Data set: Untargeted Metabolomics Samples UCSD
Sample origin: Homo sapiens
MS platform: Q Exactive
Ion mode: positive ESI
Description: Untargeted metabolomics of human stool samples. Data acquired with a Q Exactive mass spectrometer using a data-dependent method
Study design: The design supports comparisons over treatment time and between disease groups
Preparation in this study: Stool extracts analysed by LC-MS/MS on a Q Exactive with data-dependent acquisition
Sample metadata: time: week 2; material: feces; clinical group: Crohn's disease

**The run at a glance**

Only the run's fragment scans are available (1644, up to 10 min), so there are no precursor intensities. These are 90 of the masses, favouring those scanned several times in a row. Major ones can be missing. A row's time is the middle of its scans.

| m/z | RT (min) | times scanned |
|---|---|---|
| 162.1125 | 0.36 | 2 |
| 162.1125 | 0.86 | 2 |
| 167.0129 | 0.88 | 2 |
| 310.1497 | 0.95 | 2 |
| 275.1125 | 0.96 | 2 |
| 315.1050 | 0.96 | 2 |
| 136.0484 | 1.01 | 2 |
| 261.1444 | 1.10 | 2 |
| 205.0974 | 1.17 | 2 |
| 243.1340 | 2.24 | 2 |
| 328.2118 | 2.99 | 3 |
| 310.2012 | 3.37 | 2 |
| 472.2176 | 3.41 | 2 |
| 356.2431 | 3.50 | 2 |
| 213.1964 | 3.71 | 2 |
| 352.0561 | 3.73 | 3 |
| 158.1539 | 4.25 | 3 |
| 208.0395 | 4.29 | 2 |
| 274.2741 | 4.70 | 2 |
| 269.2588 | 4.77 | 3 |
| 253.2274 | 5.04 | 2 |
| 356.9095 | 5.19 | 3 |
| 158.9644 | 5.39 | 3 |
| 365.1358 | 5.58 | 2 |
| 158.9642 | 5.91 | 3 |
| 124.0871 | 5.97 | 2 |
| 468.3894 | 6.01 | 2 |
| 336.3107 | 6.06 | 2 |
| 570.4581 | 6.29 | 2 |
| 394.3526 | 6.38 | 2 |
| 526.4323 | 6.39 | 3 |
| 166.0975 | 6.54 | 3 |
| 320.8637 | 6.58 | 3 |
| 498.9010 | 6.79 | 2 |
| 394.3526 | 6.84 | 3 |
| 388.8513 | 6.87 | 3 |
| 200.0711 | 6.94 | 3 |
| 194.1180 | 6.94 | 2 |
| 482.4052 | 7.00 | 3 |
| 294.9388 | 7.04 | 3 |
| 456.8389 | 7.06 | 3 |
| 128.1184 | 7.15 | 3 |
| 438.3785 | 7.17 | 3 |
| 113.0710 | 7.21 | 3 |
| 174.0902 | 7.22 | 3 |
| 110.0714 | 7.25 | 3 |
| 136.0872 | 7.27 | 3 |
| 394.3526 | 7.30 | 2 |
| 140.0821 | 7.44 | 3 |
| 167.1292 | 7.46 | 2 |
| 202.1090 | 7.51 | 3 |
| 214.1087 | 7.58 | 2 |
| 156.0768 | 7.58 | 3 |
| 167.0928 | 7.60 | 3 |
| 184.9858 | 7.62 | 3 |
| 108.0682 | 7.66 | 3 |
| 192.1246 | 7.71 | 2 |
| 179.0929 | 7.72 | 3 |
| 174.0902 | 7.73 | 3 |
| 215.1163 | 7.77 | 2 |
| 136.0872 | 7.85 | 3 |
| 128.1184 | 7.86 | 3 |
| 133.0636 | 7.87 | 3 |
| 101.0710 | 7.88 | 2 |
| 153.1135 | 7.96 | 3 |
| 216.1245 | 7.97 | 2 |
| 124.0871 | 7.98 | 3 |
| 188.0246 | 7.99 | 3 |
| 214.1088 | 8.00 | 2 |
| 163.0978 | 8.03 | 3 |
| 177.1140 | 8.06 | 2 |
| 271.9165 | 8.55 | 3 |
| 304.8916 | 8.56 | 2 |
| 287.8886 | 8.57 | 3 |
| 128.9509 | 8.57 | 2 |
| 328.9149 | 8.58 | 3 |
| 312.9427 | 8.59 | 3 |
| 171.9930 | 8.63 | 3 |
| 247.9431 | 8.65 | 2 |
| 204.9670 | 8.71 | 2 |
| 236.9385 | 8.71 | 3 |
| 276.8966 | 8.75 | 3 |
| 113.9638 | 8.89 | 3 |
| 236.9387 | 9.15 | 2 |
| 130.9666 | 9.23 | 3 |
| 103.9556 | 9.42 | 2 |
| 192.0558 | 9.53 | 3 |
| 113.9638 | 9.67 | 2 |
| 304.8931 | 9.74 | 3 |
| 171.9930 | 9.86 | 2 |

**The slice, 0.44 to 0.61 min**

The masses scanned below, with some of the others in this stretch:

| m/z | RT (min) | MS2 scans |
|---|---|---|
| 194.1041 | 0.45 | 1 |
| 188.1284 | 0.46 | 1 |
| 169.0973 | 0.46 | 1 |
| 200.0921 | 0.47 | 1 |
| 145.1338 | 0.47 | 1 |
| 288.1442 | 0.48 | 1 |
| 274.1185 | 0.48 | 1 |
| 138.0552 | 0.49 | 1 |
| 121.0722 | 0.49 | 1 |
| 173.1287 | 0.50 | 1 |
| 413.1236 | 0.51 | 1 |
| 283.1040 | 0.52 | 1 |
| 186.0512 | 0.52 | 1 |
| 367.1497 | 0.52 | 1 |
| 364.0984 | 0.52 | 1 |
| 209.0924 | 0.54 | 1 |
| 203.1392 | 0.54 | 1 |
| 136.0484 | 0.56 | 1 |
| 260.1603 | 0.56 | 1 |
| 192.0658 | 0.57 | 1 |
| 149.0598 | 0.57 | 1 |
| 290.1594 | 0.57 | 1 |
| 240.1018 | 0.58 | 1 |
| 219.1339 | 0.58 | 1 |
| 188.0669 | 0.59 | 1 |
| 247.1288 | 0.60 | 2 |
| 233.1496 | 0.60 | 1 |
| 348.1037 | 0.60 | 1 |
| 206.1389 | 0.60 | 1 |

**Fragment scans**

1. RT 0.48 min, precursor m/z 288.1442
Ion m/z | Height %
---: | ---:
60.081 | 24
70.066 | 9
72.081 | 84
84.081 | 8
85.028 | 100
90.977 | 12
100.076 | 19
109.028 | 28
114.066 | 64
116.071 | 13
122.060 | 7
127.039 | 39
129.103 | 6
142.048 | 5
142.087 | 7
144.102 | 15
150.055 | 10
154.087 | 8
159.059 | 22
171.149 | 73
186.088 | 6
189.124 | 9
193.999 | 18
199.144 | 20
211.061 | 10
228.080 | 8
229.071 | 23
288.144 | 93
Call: Precursor loses C3H9N to 229.071. Low-mass fragments fit 154.087 C8H12NO2+, 144.102 C7H14NO2+, 142.087 C7H12NO2+, 129.103 C6H13N2O+, 127.039 C6H7O3+, 122.060 C7H8NO+, 116.071 C5H10NO2+, 114.066 C4H8N3O+, 109.028 C6H5O2+, 100.076 C5H10NO+, 85.028 C4H5O2+, 84.081 C5H10N+, 72.081 C4H10N+, 70.066 C4H8N+, 60.081 C3H10N+. Possible markers: 85.028 (the acylcarnitine marker).

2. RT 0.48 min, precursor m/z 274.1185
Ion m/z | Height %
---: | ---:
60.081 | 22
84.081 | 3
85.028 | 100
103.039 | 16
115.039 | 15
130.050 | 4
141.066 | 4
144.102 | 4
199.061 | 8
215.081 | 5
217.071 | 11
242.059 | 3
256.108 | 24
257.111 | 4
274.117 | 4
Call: Best formula C14H15N3O3 as [M+H]+; not identified further.
Fragment ions:
  60.081 C3H10N+
  85.028 C4H5O2+
  103.039 C4H7O3+
  115.039 C5H7O3+
  141.066 C6H9N2O2+
  215.081 C12H11N2O2+ (C2H5NO lost)
  256.108 C14H14N3O2+ (H2O lost)
  274.117 precursor

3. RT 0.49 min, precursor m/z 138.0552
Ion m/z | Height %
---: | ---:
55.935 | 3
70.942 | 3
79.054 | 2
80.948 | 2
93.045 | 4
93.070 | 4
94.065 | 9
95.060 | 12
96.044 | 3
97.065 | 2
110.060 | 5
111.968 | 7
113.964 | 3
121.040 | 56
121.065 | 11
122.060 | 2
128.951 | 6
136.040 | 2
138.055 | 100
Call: Ion formula probably C7H8NO2+.

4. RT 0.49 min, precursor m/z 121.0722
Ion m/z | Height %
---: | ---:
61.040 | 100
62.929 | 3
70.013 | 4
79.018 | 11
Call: Ion formula probably C2H9N4O2+.

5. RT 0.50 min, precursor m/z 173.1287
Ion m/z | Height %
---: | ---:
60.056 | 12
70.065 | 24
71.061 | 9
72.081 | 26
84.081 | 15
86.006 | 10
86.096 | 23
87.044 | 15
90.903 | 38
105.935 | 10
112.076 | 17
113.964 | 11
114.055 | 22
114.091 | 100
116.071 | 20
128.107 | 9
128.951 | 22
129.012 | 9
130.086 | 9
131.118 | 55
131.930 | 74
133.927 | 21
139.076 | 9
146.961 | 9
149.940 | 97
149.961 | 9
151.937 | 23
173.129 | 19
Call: C8H17N2O2+; most likely C8H16N2O2 as [M+H]+. No structure assigned. Class: Carboxylic acids and derivatives.
Fragment ions:
  70.065 C4H8N+
  71.061 C3H7N2+
  72.081 C4H10N+
  84.081 C5H10N+ (C3H7NO2 lost)
  86.096 C5H12N+ (C3H5NO2 lost)
  87.044 C4H7O2+ (C4H10N2 lost)
  112.076 C6H10NO+ (C2H7NO lost)
  114.055 C5H8NO2+ (C3H9N lost)
  114.091 C6H12NO+ (C2H5NO lost)
  116.071 C5H10NO2+ (C3H7N lost)
  128.107 C7H14NO+ (CH3NO lost)
  130.086 C6H12NO2+ (C2H5N lost)
  131.118 C6H15N2O+ (C2H2O lost)
  173.129 precursor
Possible structures for C8H16N2O2 [M+H]+ (probability):
  N-(4-acetamidobutyl)acetamide, CC(=O)NCCCCNC(C)=O 16%
  CC(=O)C(=O)NCCCCCN (in silico) 12%
  not listed 72%

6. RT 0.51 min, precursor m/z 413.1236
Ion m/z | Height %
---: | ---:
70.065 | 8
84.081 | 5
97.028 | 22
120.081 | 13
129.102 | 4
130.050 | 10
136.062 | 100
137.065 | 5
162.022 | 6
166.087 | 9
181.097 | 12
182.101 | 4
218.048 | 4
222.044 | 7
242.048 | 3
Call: C15H21N6O6S+; most likely C15H20N6O6S as [M+H]+. No structure assigned.
Fragment ions:
  70.065 C4H8N+
  84.081 C5H10N+
  97.028 C5H5O2+
  120.081 C8H10N+
  129.102 C6H13N2O+
  130.050 C5H8NO3+
  136.062 C5H6N5+
  162.022 C5H8NO3S+
  166.087 C9H12NO2+
  181.097 C9H13N2O2+
  218.048 C8H12NO4S+
Possible structures for C15H20N6O6S [M+H]+ (probability):
  CC(=O)NC(CSCC1OC(n2cnc3c(N)ncnc32)C(O)C1O)C(=O)O (in silico) 22%
  not listed 78%

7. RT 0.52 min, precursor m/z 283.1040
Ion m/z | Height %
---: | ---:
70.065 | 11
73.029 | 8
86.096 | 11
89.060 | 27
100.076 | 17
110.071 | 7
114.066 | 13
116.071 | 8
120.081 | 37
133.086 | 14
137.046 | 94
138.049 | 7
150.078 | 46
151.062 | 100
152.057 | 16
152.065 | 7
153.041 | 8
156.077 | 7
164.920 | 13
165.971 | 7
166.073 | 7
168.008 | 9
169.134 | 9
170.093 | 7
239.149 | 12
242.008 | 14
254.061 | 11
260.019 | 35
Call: Ion formula probably C11H15N4O5+.
Fragment ions:
  70.065 C4H8N+
  73.029 C3H5O2+
  86.096 C5H12N+
  89.060 C4H9O2+
  100.076 C5H10NO+
  110.071 C5H8N3+
  114.066 C4H8N3O+
  116.071 C5H10NO2+
  120.081 C8H10N+
  137.046 C5H5N4O+
  151.062 C6H7N4O+
  153.041 C5H5N4O2+
  156.077 C6H10N3O2+
  170.093 C7H12N3O2+

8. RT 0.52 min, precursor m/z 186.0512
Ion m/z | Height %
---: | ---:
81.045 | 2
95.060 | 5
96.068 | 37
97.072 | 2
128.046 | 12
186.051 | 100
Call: [M+H]+ of C6H7N3O4, probably 1-Carboxymethylmetronidazole, Cc1ncc([N+](=O)[O-])n1CC(=O)O.
Fragment ions:
  81.045 C4H5N2+
  95.060 C5H7N2+ (CHNO4 lost)
  128.046 C4H6N3O2+ (C2H2O2 lost)
  186.051 precursor
Possible structures for C6H7N3O4 [M+H]+ (probability):
  1-Carboxymethylmetronidazole, Cc1ncc([N+](=O)[O-])n1CC(=O)O 77%
  not listed 23%

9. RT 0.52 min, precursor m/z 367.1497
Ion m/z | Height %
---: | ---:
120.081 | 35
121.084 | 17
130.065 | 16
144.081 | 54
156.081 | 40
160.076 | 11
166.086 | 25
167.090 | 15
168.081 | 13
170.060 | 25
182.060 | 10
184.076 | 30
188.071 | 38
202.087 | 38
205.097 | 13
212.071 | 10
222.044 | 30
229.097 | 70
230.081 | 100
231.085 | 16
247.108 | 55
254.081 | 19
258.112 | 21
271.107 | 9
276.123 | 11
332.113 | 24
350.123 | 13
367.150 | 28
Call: [M+H]+ of C17H22N2O7; probably 1-beta-D-Glucopyranosyl-L-tryptophan, NC(Cc1cn(C2OC(CO)C(O)C(O)C2O)c2ccccc12)C(=O)O or a near isomer.
Fragment ions:
  120.081 C8H10N+
  130.065 C9H8N+
  144.081 C10H10N+
  156.081 C11H10N+
  160.076 C10H10NO+
  166.086 C9H12NO2+
  168.081 C12H10N+
  170.060 C11H8NO+
  182.060 C12H8NO+
  184.076 C12H10NO+
  188.071 C11H10NO2+
  202.087 C12H12NO2+
  205.097 C11H13N2O2+
  229.097 C13H13N2O2+
  230.081 C13H12NO3+
  247.108 C13H15N2O3+
  254.081 C15H12NO3+
  258.112 C15H16NO3+
  271.107 C15H15N2O3+
  276.123 C15H18NO4+ (C2H5NO3 lost)
  332.113 C17H18NO6+ (H2O + NH3 lost)
  350.123 C17H20NO7+ (NH3 lost)
  367.150 precursor

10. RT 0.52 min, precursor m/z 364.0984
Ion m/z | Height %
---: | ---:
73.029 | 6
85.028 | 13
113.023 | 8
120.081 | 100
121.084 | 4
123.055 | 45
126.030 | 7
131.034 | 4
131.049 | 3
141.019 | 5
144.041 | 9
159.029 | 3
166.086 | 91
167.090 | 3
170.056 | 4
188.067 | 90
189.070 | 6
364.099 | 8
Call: Ion formula probably C12H18N3O10+.
Fragment ions:
  73.029 C3H5O2+
  85.028 C4H5O2+
  113.023 C5H5O3+
  120.081 C8H10N+
  123.055 C6H7N2O+
  126.030 C4H4N3O2+
  141.019 C6H5O4+
  144.041 C4H6N3O3+
  166.086 C9H12NO2+
  188.067 C6H10N3O4+
  364.099 precursor
Possible structures for C12H17N3O10 [M+H]+ (probability):
  O=C(O)C1OC(OCCn2c([N+](=O)[O-])cnc2CO)C(O)C(O)C1O 39%
  not listed 61%

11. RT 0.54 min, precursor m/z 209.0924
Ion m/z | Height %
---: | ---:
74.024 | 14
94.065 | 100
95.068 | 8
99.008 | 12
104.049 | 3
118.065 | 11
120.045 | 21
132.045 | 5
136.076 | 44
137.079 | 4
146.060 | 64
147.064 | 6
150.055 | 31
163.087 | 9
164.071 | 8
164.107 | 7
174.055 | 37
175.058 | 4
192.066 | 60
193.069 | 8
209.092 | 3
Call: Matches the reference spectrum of Kynurenine. Formula C10H12N2O3, ion [M+H]+, structure Nc1ccccc1C(=O)CC(N)C(=O)O.
Fragment ions:
  74.024 C2H4NO2+
  94.065 C6H8N+
  99.008 C4H3O3+
  104.049 C7H6N+
  118.065 C8H8N+ (C2H5NO3 lost)
  120.045 C7H6NO+ (C3H7NO2 lost)
  132.045 C8H6NO+ (C2H7NO2 lost)
  136.076 C8H10NO+ (C2H3NO2 lost)
  146.060 C9H8NO+ (CH5NO2 lost)
  150.055 C8H8NO2+ (C2H5NO lost)
  163.087 C9H11N2O+ (CH2O2 lost)
  164.071 C9H10NO2+ (CH3NO lost)
  174.055 C10H8NO2+ (H2O + NH3 lost)
  192.066 C10H10NO3+ (NH3 lost)
  209.092 precursor

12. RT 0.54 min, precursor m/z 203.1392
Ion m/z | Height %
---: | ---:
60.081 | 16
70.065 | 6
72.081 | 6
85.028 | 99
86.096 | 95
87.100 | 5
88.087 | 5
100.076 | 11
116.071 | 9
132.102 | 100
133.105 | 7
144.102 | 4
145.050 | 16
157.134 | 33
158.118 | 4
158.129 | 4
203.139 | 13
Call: [M+H]+ of C9H18N2O3; a weak lead is Ala-Leu, CC(C)CC(NC(=O)C(C)N)C(=O)O or something close to it. Class: Carboxylic acids and derivatives.
Fragment ions:
  60.081 C3H10N+
  70.065 C4H8N+
  72.081 C4H10N+
  85.028 C4H5O2+
  86.096 C5H12N+
  100.076 C5H10NO+
  116.071 C5H10NO2+ (C4H9NO lost)
  132.102 C6H14NO2+ (C3H5NO lost)
  144.102 C7H14NO2+ (C2H5NO lost)
  157.134 C8H17N2O+ (CH2O2 lost)
  158.118 C8H16NO2+ (CH3NO lost)
  203.139 precursor

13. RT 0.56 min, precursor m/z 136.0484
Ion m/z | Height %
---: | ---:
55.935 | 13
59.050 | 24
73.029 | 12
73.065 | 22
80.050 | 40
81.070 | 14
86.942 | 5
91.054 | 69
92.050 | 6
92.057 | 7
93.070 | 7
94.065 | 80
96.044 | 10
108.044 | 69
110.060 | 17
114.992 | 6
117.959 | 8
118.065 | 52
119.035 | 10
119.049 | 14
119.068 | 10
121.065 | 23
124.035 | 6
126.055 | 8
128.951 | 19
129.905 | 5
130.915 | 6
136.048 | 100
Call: Low-mass fragments fit 81.070 C6H9+, 73.065 C4H9O+, 73.029 C3H5O2+, 59.050 C3H7O+.

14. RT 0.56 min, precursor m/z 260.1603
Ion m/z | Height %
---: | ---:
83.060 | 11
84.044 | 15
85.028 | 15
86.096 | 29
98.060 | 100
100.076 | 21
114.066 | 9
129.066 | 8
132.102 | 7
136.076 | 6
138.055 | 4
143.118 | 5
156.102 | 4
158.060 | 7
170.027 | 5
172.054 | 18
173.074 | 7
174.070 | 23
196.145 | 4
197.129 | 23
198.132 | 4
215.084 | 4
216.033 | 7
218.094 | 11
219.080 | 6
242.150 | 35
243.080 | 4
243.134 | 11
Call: C11H22N3O4+; most likely C11H21N3O4 as [M+H]+. No structure assigned.
Fragment ions:
  83.060 C4H7N2+
  84.044 C4H6NO+
  85.028 C4H5O2+
  86.096 C5H12N+
  98.060 C5H8NO+
  100.076 C5H10NO+
  114.066 C4H8N3O+
  129.066 C5H9N2O2+
  132.102 C6H14NO2+
  136.076 C8H10NO+
  138.055 C7H8NO2+
  143.118 C7H15N2O+
  156.102 C8H14NO2+
  196.145 C10H18N3O+ (CH2O2 + H2O lost)
  197.129 C10H17N2O2+ (CH5NO2 lost)
  242.150 C11H20N3O3+ (H2O lost)
  243.134 C11H19N2O4+ (NH3 lost)
Possible structures for C11H21N3O4 [M+H]+ (probability):
  Gln-Ile, CCC(C)C(NC(=O)C(N)CCC(N)=O)C(=O)O 6%
  Gln-Leu, CC(C)CC(NC(=O)C(N)CCC(N)=O)C(=O)O 5%
  not listed 89%

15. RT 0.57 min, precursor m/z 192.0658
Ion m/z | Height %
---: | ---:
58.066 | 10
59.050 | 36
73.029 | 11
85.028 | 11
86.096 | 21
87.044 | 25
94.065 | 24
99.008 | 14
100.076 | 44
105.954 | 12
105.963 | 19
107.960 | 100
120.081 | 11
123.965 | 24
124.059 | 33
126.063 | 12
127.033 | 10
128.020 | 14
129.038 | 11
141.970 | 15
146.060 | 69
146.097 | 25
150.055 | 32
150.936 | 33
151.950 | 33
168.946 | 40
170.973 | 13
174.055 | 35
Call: Elutes with scan 11, and the two masses fit one molecule, C10H12N2O3, as [M+H]+ there and [M+H-NH3]+ here. The ion is then C10H10NO3+.

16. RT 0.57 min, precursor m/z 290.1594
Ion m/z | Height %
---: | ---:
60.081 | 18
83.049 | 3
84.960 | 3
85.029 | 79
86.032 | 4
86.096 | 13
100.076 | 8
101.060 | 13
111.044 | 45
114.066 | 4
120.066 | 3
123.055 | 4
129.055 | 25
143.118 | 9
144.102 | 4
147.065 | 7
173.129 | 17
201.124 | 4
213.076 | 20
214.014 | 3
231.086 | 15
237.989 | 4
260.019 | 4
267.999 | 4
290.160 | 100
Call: [M+H]+ of CAR 6:1;O2, C13H23NO6 (rule-based lipid annotation).
Fragment ions:
  60.081 C3H10N+
  85.029 C4H5O2+
  86.096 C5H12N+
  100.076 C5H10NO+
  101.060 C5H9O2+
  111.044 C6H7O2+
  129.055 C6H9O3+
  144.102 C7H14NO2+
  147.065 C6H11O4+
  213.076 C10H13O5+
  231.086 C10H15O6+ (C3H9N lost)
  290.160 precursor

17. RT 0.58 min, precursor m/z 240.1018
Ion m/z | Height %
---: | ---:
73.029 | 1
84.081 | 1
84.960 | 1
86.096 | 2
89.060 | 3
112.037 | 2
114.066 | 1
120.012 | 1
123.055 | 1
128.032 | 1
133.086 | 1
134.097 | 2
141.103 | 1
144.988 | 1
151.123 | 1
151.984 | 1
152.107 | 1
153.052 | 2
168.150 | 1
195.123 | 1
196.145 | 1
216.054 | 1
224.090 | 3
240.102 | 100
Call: Low-mass fragments fit 152.107 C9H14NO+, 151.123 C9H15N2+, 134.097 C9H12N+, 133.086 C6H13O3+, 89.060 C4H9O2+, 86.096 C5H12N+, 84.081 C5H10N+, 73.029 C3H5O2+. Possible markers: 133.086 (polyethylene glycol unit), 89.060 (polyethylene glycol unit), 86.096 (leucine or isoleucine immonium).

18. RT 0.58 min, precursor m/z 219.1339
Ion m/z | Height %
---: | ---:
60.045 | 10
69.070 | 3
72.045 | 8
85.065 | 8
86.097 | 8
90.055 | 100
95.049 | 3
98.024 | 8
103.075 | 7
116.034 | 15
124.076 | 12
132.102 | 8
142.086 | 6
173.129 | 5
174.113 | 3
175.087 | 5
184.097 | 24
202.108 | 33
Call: C9H19N2O4+; most likely C9H18N2O4 as [M+H]+. No structure assigned.
Fragment ions:
  60.045 C2H6NO+
  72.045 C3H6NO+
  85.065 C5H9O+
  86.097 C5H12N+
  90.055 C3H8NO2+
  98.024 C4H4NO2+
  103.075 C5H11O2+
  116.034 C4H6NO3+
  124.076 C7H10NO+
  132.102 C6H14NO2+ (C3H5NO2 lost)
  142.086 C7H12NO2+ (C2H7NO2 lost)
  173.129 C8H17N2O2+ (CH2O2 lost)
  184.097 C9H14NO3+ (H2O + NH3 lost)
  202.108 C9H16NO4+ (NH3 lost)
Possible structures for C9H18N2O4 [M+H]+ (probability):
  Pantothenamide, CC(C)(CO)C(O)C(=O)NCCC(N)=O 47%
  CC(C)(CN)C(O)C(=O)NCCC(=O)O 4%
  not listed 49%

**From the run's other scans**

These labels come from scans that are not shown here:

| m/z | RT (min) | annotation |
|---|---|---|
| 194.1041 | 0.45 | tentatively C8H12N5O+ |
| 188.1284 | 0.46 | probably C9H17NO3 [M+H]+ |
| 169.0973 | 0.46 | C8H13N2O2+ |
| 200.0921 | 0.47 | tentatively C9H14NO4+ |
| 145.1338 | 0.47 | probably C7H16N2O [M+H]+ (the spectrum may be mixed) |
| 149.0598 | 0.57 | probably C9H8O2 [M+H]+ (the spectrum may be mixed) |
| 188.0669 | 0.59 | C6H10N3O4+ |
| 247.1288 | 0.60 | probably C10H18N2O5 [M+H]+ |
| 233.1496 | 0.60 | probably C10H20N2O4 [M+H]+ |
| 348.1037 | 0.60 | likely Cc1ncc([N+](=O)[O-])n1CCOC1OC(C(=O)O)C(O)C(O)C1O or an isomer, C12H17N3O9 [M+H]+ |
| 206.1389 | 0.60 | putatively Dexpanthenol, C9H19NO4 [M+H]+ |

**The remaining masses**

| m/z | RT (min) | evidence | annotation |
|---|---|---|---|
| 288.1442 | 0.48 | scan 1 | unassigned |
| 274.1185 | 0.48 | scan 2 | probably C14H15N3O3 [M+H]+ |
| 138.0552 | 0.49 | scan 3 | tentatively C7H8NO2+ |
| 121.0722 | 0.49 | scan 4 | tentatively C2H9N4O2+ |
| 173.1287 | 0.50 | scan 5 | probably C8H16N2O2 [M+H]+ |
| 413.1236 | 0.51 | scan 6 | probably C15H20N6O6S [M+H]+ |
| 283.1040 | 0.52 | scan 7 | tentatively C11H15N4O5+ |
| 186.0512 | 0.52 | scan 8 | likely 1-Carboxymethylmetronidazole, C6H7N3O4 [M+H]+ |
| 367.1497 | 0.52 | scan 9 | likely 1-beta-D-Glucopyranosyl-L-tryptophan or an isomer, C17H22N2O7 [M+H]+ |
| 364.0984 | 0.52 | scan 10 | tentatively C12H18N3O10+ |
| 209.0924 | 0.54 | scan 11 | putatively Kynurenine, C10H12N2O3 [M+H]+ |
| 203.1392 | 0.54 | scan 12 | tentatively Ala-Leu or an isomer, C9H18N2O3 [M+H]+ |
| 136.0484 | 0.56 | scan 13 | unassigned |
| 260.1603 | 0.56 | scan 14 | probably C11H21N3O4 [M+H]+ |
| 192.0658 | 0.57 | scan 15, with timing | probably [M+H-NH3]+ of the molecule that gives 209.0924 (putatively Kynurenine) |
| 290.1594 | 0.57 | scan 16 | CAR 6:1;O2, C13H23NO6 [M+H]+ |
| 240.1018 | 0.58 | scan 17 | unassigned |
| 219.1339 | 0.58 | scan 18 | probably C9H18N2O4 [M+H]+ |

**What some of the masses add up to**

- At 0.54 min, 2 masses probably come from one molecule, putatively Kynurenine (C10H12N2O3): 209.0924 [M+H]+ and 192.0658 [M+H-NH3]+.